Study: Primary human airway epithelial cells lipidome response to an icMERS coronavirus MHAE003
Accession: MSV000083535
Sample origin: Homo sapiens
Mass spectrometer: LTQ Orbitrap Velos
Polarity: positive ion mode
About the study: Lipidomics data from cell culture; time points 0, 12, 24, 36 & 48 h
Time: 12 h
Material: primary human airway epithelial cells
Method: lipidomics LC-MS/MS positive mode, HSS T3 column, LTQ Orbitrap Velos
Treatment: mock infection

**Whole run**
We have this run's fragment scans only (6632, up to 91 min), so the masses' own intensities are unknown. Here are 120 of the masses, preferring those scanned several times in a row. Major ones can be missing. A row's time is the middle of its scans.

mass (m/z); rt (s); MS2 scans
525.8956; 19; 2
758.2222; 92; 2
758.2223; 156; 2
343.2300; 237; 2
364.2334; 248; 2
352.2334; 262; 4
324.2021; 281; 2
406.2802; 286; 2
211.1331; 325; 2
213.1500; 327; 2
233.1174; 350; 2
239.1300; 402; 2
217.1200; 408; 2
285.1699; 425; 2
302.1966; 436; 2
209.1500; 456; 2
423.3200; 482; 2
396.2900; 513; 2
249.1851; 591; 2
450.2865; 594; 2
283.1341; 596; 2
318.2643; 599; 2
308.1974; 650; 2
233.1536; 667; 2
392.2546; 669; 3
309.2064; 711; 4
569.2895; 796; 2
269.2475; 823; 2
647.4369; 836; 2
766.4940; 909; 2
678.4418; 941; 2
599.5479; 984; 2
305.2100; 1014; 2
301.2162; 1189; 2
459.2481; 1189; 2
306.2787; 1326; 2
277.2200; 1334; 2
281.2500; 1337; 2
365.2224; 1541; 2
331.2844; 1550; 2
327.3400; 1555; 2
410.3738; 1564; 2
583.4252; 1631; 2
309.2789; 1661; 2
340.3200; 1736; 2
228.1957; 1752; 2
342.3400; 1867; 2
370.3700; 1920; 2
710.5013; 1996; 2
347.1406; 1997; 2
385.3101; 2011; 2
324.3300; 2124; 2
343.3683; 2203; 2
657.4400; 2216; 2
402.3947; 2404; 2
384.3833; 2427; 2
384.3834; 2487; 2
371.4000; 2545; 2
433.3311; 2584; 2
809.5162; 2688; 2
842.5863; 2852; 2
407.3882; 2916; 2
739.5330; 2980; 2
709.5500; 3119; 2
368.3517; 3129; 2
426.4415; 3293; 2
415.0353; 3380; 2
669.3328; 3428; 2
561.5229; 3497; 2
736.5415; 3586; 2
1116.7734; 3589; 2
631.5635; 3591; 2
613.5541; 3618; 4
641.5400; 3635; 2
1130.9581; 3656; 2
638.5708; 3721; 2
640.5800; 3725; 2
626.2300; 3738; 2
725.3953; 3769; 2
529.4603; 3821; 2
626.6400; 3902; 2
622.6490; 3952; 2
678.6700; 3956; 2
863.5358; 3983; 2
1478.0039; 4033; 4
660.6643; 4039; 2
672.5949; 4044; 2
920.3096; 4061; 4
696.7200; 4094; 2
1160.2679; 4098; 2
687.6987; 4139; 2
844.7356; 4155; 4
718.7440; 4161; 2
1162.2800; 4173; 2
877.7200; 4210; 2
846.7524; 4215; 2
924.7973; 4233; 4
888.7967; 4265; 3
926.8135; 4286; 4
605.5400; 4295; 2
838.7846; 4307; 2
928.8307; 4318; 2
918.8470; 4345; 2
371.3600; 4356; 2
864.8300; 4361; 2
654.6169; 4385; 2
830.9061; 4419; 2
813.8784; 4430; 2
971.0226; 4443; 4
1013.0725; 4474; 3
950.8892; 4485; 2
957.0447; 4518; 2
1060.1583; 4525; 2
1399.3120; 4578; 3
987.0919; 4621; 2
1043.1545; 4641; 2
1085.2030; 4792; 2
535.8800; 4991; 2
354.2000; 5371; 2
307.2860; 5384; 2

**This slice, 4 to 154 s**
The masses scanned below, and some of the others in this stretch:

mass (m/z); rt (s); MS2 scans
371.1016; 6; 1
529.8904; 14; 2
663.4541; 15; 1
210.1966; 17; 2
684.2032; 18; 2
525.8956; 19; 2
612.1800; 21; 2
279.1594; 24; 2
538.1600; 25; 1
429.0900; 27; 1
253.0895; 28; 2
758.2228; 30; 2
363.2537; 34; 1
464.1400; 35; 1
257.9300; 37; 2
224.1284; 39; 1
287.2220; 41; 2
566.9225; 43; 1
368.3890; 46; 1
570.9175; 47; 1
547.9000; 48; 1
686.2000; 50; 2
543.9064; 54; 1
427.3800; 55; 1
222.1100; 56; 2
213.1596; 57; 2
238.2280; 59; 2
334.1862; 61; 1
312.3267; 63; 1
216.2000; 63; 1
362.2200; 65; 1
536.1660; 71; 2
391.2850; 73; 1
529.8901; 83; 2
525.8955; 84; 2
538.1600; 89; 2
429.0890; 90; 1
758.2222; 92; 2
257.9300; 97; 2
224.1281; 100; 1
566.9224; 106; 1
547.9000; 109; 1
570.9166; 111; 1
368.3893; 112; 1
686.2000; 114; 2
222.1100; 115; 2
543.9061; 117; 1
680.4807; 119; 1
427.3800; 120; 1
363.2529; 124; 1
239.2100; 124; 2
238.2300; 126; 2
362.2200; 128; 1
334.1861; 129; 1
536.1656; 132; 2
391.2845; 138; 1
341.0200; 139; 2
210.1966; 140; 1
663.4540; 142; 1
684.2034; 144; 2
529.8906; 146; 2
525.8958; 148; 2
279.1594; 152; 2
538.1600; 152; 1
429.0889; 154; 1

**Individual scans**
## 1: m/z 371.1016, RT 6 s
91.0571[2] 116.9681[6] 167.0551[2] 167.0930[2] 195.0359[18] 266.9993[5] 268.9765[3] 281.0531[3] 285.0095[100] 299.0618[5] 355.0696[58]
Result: Likely siloxane background ion. (p = 0.95)

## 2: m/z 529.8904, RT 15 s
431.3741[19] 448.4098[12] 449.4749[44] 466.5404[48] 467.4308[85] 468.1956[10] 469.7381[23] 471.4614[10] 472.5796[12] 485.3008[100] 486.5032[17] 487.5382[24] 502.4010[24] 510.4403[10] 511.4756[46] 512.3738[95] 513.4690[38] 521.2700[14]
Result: Likely inorganic or metal-containing ion. A better scan would help confirm this. (p = 0.78)

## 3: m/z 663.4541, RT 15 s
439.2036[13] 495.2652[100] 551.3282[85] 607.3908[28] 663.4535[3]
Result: Likely Tris(2,4-di-tert-butylphenyl)phosphate, CC(C)(C)c1ccc(OP(=O)(Oc2ccc(C(C)(C)C)cc2C(C)(C)C)Oc2ccc(C(C)(C)C)cc2C(C)(C)C)c(C(C)(C)C)c1 (C42H63O4P, [M+H]+). (p = 0.80). Likely class: Organic phosphoric acids and derivatives.
Fragment ions:
  m/z 663.4535 precursor
  m/z 607.3908 C38H56O4P+ (C4H8 lost)
  m/z 551.3282 C34H48O4P+ (C8H16 lost)
  m/z 495.2652 C30H40O4P+ (C12H24 lost)
  m/z 439.2036 C26H32O4P+
Candidates for C42H63O4P [M+H]+, with the chance of each:
  Tris(2,4-di-tert-butylphenyl)phosphate, CC(C)(C)c1ccc(OP(=O)(Oc2ccc(C(C)(C)C)cc2C(C)(C)C)Oc2ccc(C(C)(C)C)cc2C(C)(C)C)c(C(C)(C)C)c1: 80%
  tris(3,5-ditert-butylphenyl) phosphate, CC(C)(C)c1cc(OP(=O)(Oc2cc(C(C)(C)C)cc(C(C)(C)C)c2)Oc2cc(C(C)(C)C)cc(C(C)(C)C)c2)cc(C(C)(C)C)c1: 4%
  not listed: 16%

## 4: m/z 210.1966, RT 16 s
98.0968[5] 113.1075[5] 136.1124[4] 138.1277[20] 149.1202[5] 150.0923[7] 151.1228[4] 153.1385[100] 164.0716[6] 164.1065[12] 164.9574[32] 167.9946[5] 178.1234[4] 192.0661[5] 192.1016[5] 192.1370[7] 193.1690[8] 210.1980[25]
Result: Likely formula C12H23N3 ([M+H]+, ion C12H24N3+). A better scan would help confirm this. (p = 0.78).
Fragment ions:
  m/z 210.1980 precursor
  m/z 193.1690 C12H21N2+ (NH3 lost)
  m/z 153.1385 C9H17N2+ (C3H7N lost)
  m/z 151.1228 C9H15N2+ (C3H9N lost)
  m/z 138.1277 C9H16N+ (C3H8N2 lost)
  m/z 136.1124 C9H14N+ (C3H10N2 lost)
  m/z 113.1075 C6H13N2+ (C6H11N lost)
  m/z 98.0968 C6H12N+ (C6H12N2 lost)

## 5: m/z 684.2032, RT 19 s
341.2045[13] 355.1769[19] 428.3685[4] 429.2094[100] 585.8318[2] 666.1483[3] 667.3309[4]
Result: Likely siloxane background ion. A better scan would help confirm this. (p = 0.93)

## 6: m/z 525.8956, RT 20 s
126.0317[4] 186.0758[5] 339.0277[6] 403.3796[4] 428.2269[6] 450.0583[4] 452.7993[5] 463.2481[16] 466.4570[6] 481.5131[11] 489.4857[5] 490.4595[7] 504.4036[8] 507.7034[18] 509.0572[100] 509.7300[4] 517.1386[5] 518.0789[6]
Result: Likely inorganic or metal-containing ion. A better scan would help confirm this. (p = 0.78)

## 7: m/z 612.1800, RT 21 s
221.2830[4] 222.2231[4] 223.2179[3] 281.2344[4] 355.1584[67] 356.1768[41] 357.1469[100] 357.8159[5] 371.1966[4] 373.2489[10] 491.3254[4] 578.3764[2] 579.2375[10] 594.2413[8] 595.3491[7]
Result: Likely siloxane background ion. A better scan would help confirm this. (p = 0.80)

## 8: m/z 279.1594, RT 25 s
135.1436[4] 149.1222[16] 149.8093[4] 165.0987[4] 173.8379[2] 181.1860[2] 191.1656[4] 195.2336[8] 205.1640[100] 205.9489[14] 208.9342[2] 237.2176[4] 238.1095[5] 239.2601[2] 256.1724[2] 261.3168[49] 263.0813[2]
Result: Ion formula probably C16H23O4+. A better scan would help confirm this. Some main peaks are unassigned, so the spectrum may be mixed.

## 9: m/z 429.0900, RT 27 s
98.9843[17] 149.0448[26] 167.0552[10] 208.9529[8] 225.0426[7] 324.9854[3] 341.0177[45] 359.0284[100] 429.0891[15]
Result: Likely siloxane background ion. (p = 0.95)

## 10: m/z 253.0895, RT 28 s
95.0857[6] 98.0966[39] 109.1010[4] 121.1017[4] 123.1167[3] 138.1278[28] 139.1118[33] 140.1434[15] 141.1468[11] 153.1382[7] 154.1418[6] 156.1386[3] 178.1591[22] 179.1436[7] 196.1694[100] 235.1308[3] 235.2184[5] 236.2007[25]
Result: Small ions: 95.0857 C7H11+.

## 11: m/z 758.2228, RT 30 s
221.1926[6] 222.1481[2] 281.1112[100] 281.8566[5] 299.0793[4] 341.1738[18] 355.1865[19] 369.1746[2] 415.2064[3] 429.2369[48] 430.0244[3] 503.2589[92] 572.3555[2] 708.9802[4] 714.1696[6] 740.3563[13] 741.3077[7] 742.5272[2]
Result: Likely siloxane background ion. A better scan would help confirm this. (p = 0.93)

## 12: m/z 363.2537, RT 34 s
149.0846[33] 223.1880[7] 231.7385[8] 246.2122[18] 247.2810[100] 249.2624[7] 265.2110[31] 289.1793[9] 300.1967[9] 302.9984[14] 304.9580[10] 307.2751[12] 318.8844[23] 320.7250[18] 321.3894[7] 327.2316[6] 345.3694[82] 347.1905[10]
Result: Ion formula probably C22H35O4+. A better scan would help confirm this. Some main peaks are unassigned, so the spectrum may be mixed.

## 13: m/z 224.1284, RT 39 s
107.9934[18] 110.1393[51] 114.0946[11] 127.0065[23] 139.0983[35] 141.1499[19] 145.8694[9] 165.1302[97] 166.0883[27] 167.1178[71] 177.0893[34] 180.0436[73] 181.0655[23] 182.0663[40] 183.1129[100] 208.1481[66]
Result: Ion formula probably C12H18NO3+. A better scan would help confirm this. Some main peaks are unassigned, so the spectrum may be mixed.

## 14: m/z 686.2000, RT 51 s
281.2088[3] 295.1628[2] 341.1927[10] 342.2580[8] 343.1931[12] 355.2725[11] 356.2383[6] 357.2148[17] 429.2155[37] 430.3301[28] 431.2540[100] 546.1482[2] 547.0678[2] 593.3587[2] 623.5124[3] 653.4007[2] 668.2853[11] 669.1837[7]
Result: Likely siloxane background ion. A better scan would help confirm this. (p = 0.93)

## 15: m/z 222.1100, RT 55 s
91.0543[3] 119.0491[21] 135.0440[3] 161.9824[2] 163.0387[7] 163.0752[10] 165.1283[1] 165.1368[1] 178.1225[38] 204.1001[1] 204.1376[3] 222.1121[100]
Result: Likely formula C12H15NO3 ([M+H]+, ion C12H16NO3+). (p = 0.87).
Fragment ions:
  m/z 222.1121 precursor
  m/z 178.1225 C11H16NO+ (CO2 lost)
  m/z 163.0752 C10H11O2+ (C2H5NO lost)
  m/z 163.0387 C9H7O3+ (C3H9N lost)
  m/z 135.0440 C8H7O2+ (C4H9NO lost)
  m/z 119.0491 C8H7O+ (C4H9NO2 lost)
  m/z 91.0543 C7H7+ (C5H9NO3 lost)

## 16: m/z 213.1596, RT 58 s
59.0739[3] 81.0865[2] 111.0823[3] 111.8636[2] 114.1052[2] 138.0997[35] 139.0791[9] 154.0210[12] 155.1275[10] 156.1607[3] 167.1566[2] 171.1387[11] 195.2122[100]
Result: Composition C11H21N2O2+; not identified further. A better scan would help confirm this. Some main peaks are unassigned, so the spectrum may be mixed.

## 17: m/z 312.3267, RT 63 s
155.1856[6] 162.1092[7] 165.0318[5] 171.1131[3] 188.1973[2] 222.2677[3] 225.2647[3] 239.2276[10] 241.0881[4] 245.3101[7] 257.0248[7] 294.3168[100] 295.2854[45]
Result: Ion formula probably C20H42NO+. (p = 0.76).
Fragment ions:
  m/z 294.3168 C20H40N+ (H2O lost)

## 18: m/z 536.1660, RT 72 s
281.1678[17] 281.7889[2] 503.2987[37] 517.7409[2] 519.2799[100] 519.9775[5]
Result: Likely siloxane background ion. A better scan would help confirm this. (p = 0.93)

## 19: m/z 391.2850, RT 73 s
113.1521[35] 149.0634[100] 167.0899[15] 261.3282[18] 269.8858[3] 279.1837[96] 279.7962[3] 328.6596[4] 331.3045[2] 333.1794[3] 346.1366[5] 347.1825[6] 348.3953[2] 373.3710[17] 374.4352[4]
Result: Ion formula probably C24H39O4+. Some main peaks are unassigned, so the spectrum may be mixed.

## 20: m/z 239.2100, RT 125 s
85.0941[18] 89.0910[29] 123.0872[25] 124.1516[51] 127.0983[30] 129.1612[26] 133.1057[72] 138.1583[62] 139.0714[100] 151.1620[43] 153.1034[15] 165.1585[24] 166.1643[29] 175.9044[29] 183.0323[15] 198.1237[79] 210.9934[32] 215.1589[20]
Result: Composition C14H27N2O+; not identified further. A better scan would help confirm this. Some main peaks are unassigned, so the spectrum may be mixed.

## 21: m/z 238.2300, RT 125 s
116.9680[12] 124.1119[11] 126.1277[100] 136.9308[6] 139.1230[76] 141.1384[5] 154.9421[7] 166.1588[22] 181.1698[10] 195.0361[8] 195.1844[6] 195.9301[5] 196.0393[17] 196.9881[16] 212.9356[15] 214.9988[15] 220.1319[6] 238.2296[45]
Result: No confident match or formula.

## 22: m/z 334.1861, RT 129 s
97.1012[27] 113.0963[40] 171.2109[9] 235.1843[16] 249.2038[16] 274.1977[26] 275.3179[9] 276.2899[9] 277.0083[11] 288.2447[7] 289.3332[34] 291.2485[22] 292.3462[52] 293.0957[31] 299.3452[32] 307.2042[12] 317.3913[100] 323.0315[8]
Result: Small ions: 97.1012 C7H13+.

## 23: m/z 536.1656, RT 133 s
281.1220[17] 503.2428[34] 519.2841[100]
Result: Likely siloxane background ion. A better scan would help confirm this. (p = 0.93)

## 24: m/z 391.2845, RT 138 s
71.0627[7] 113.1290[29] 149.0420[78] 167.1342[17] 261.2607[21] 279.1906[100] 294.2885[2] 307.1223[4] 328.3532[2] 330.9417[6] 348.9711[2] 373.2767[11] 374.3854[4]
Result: Ion formula probably C24H39O4+. A better scan would help confirm this. Some main peaks are unassigned, so the spectrum may be mixed.

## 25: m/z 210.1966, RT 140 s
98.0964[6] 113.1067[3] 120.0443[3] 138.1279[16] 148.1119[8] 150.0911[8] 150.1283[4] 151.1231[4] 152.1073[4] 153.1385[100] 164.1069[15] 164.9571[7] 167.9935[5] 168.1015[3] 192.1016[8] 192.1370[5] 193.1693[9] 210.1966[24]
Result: Ion formula probably C12H24N3+. A better scan would help confirm this. (p = 0.68).
Fragment ions:
  m/z 210.1966 precursor
  m/z 193.1693 C12H21N2+ (NH3 lost)
  m/z 153.1385 C9H17N2+ (C3H7N lost)
  m/z 150.1283 C10H16N+ (C2H8N2 lost)
  m/z 138.1279 C9H16N+ (C3H8N2 lost)
  m/z 98.0964 C6H12N+ (C6H12N2 lost)

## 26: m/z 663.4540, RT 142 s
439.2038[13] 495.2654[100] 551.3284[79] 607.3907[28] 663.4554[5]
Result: Likely Tris(2,4-di-tert-butylphenyl)phosphate, CC(C)(C)c1ccc(OP(=O)(Oc2ccc(C(C)(C)C)cc2C(C)(C)C)Oc2ccc(C(C)(C)C)cc2C(C)(C)C)c(C(C)(C)C)c1 (C42H63O4P, [M+H]+). (p = 0.80). Likely class: Organic phosphoric acids and derivatives.
Fragment ions:
  m/z 663.4554 precursor
  m/z 607.3907 C38H56O4P+ (C4H8 lost)
  m/z 551.3284 C34H48O4P+ (C8H16 lost)
  m/z 495.2654 C30H40O4P+ (C12H24 lost)
  m/z 439.2038 C26H32O4P+
Candidates for C42H63O4P [M+H]+, with the chance of each:
  Tris(2,4-di-tert-butylphenyl)phosphate, CC(C)(C)c1ccc(OP(=O)(Oc2ccc(C(C)(C)C)cc2C(C)(C)C)Oc2ccc(C(C)(C)C)cc2C(C)(C)C)c(C(C)(C)C)c1: 80%
  tris(3,5-ditert-butylphenyl) phosphate, CC(C)(C)c1cc(OP(=O)(Oc2cc(C(C)(C)C)cc(C(C)(C)C)c2)Oc2cc(C(C)(C)C)cc(C(C)(C)C)c2)cc(C(C)(C)C)c1: 4%
  not listed: 16%

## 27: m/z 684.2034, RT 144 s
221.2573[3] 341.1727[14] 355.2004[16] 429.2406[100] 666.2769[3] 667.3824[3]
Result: Likely siloxane background ion. A better scan would help confirm this. (p = 0.93)

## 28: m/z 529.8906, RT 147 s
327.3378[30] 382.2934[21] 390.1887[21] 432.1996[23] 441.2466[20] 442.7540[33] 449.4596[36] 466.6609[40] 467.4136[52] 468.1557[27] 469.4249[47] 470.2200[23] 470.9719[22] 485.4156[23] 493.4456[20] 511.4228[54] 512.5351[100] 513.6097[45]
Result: Likely inorganic or metal-containing ion. A better scan would help confirm this. (p = 0.78)

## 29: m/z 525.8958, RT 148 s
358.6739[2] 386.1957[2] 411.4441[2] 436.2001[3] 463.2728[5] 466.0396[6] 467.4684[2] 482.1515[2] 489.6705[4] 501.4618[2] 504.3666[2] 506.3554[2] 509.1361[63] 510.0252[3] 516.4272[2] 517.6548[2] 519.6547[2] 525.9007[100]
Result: Likely inorganic or metal-containing ion. A better scan would help confirm this. (p = 0.78)

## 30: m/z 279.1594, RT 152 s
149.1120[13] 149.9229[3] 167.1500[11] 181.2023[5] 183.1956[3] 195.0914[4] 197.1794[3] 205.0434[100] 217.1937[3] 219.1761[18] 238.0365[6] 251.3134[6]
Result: Ion formula probably C16H23O4+. A better scan would help confirm this. Some main peaks are unassigned, so the spectrum may be mixed.

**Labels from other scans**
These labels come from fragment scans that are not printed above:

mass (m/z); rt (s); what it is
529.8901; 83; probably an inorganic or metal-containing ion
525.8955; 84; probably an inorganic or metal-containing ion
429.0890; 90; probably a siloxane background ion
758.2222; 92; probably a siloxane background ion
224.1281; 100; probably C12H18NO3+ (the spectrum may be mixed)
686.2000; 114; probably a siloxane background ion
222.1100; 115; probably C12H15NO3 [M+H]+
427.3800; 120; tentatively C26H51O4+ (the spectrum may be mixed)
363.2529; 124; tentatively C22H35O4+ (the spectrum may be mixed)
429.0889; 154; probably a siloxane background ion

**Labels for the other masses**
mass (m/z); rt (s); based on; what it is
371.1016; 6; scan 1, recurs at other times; probably a siloxane background ion (perhaps background, or a peak's tail)
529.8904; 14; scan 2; probably an inorganic or metal-containing ion
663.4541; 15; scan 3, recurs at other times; likely Tris(2,4-di-tert-butylphenyl)phosphate, C42H63O4P [M+H]+, usually a lab contaminant (perhaps background, or a peak's tail)
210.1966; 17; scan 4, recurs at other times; probably C12H23N3 [M+H]+ (perhaps background, or a peak's tail)
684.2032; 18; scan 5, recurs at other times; probably a siloxane background ion (perhaps background, or a peak's tail)
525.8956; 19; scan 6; probably an inorganic or metal-containing ion
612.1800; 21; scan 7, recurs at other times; probably a siloxane background ion (perhaps background, or a peak's tail)
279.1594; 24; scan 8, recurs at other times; tentatively C16H23O4+ (the spectrum may be mixed) (perhaps background, or a peak's tail)
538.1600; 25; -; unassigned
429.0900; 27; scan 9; probably a siloxane background ion
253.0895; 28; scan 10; unassigned
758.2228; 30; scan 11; probably a siloxane background ion
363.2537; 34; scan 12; tentatively C22H35O4+ (the spectrum may be mixed)
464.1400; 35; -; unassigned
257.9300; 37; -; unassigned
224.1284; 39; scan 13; tentatively C12H18NO3+ (the spectrum may be mixed)
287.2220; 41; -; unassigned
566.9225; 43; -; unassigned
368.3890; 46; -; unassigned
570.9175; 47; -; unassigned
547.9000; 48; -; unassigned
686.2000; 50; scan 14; probably a siloxane background ion
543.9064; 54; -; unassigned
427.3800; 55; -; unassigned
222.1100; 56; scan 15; probably C12H15NO3 [M+H]+
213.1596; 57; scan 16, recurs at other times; probably C11H21N2O2+ (the spectrum may be mixed) (perhaps background, or a peak's tail)
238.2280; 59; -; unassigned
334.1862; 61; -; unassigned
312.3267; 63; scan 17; tentatively C20H42NO+
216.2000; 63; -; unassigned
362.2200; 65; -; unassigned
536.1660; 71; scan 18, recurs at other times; probably a siloxane background ion (perhaps background, or a peak's tail)
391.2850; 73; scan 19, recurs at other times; tentatively C24H39O4+ (the spectrum may be mixed) (perhaps background, or a peak's tail)
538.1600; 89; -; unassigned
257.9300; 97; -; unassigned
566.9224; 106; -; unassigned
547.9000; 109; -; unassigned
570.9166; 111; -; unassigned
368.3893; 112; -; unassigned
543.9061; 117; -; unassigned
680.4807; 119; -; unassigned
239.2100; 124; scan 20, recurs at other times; probably C14H27N2O+ (the spectrum may be mixed) (perhaps background, or a peak's tail)
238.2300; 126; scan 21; unassigned
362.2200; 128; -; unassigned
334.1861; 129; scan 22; unassigned
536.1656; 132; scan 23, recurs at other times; probably a siloxane background ion (perhaps background, or a peak's tail)
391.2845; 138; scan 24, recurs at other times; tentatively C24H39O4+ (the spectrum may be mixed) (perhaps background, or a peak's tail)
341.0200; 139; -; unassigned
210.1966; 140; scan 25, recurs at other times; tentatively C12H24N3+ (perhaps background, or a peak's tail)
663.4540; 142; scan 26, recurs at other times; likely Tris(2,4-di-tert-butylphenyl)phosphate, C42H63O4P [M+H]+, usually a lab contaminant (perhaps background, or a peak's tail)
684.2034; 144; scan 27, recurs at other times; probably a siloxane background ion (perhaps background, or a peak's tail)
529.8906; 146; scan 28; probably an inorganic or metal-containing ion
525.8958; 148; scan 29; probably an inorganic or metal-containing ion
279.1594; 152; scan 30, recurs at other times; tentatively C16H23O4+ (the spectrum may be mixed) (perhaps background, or a peak's tail)
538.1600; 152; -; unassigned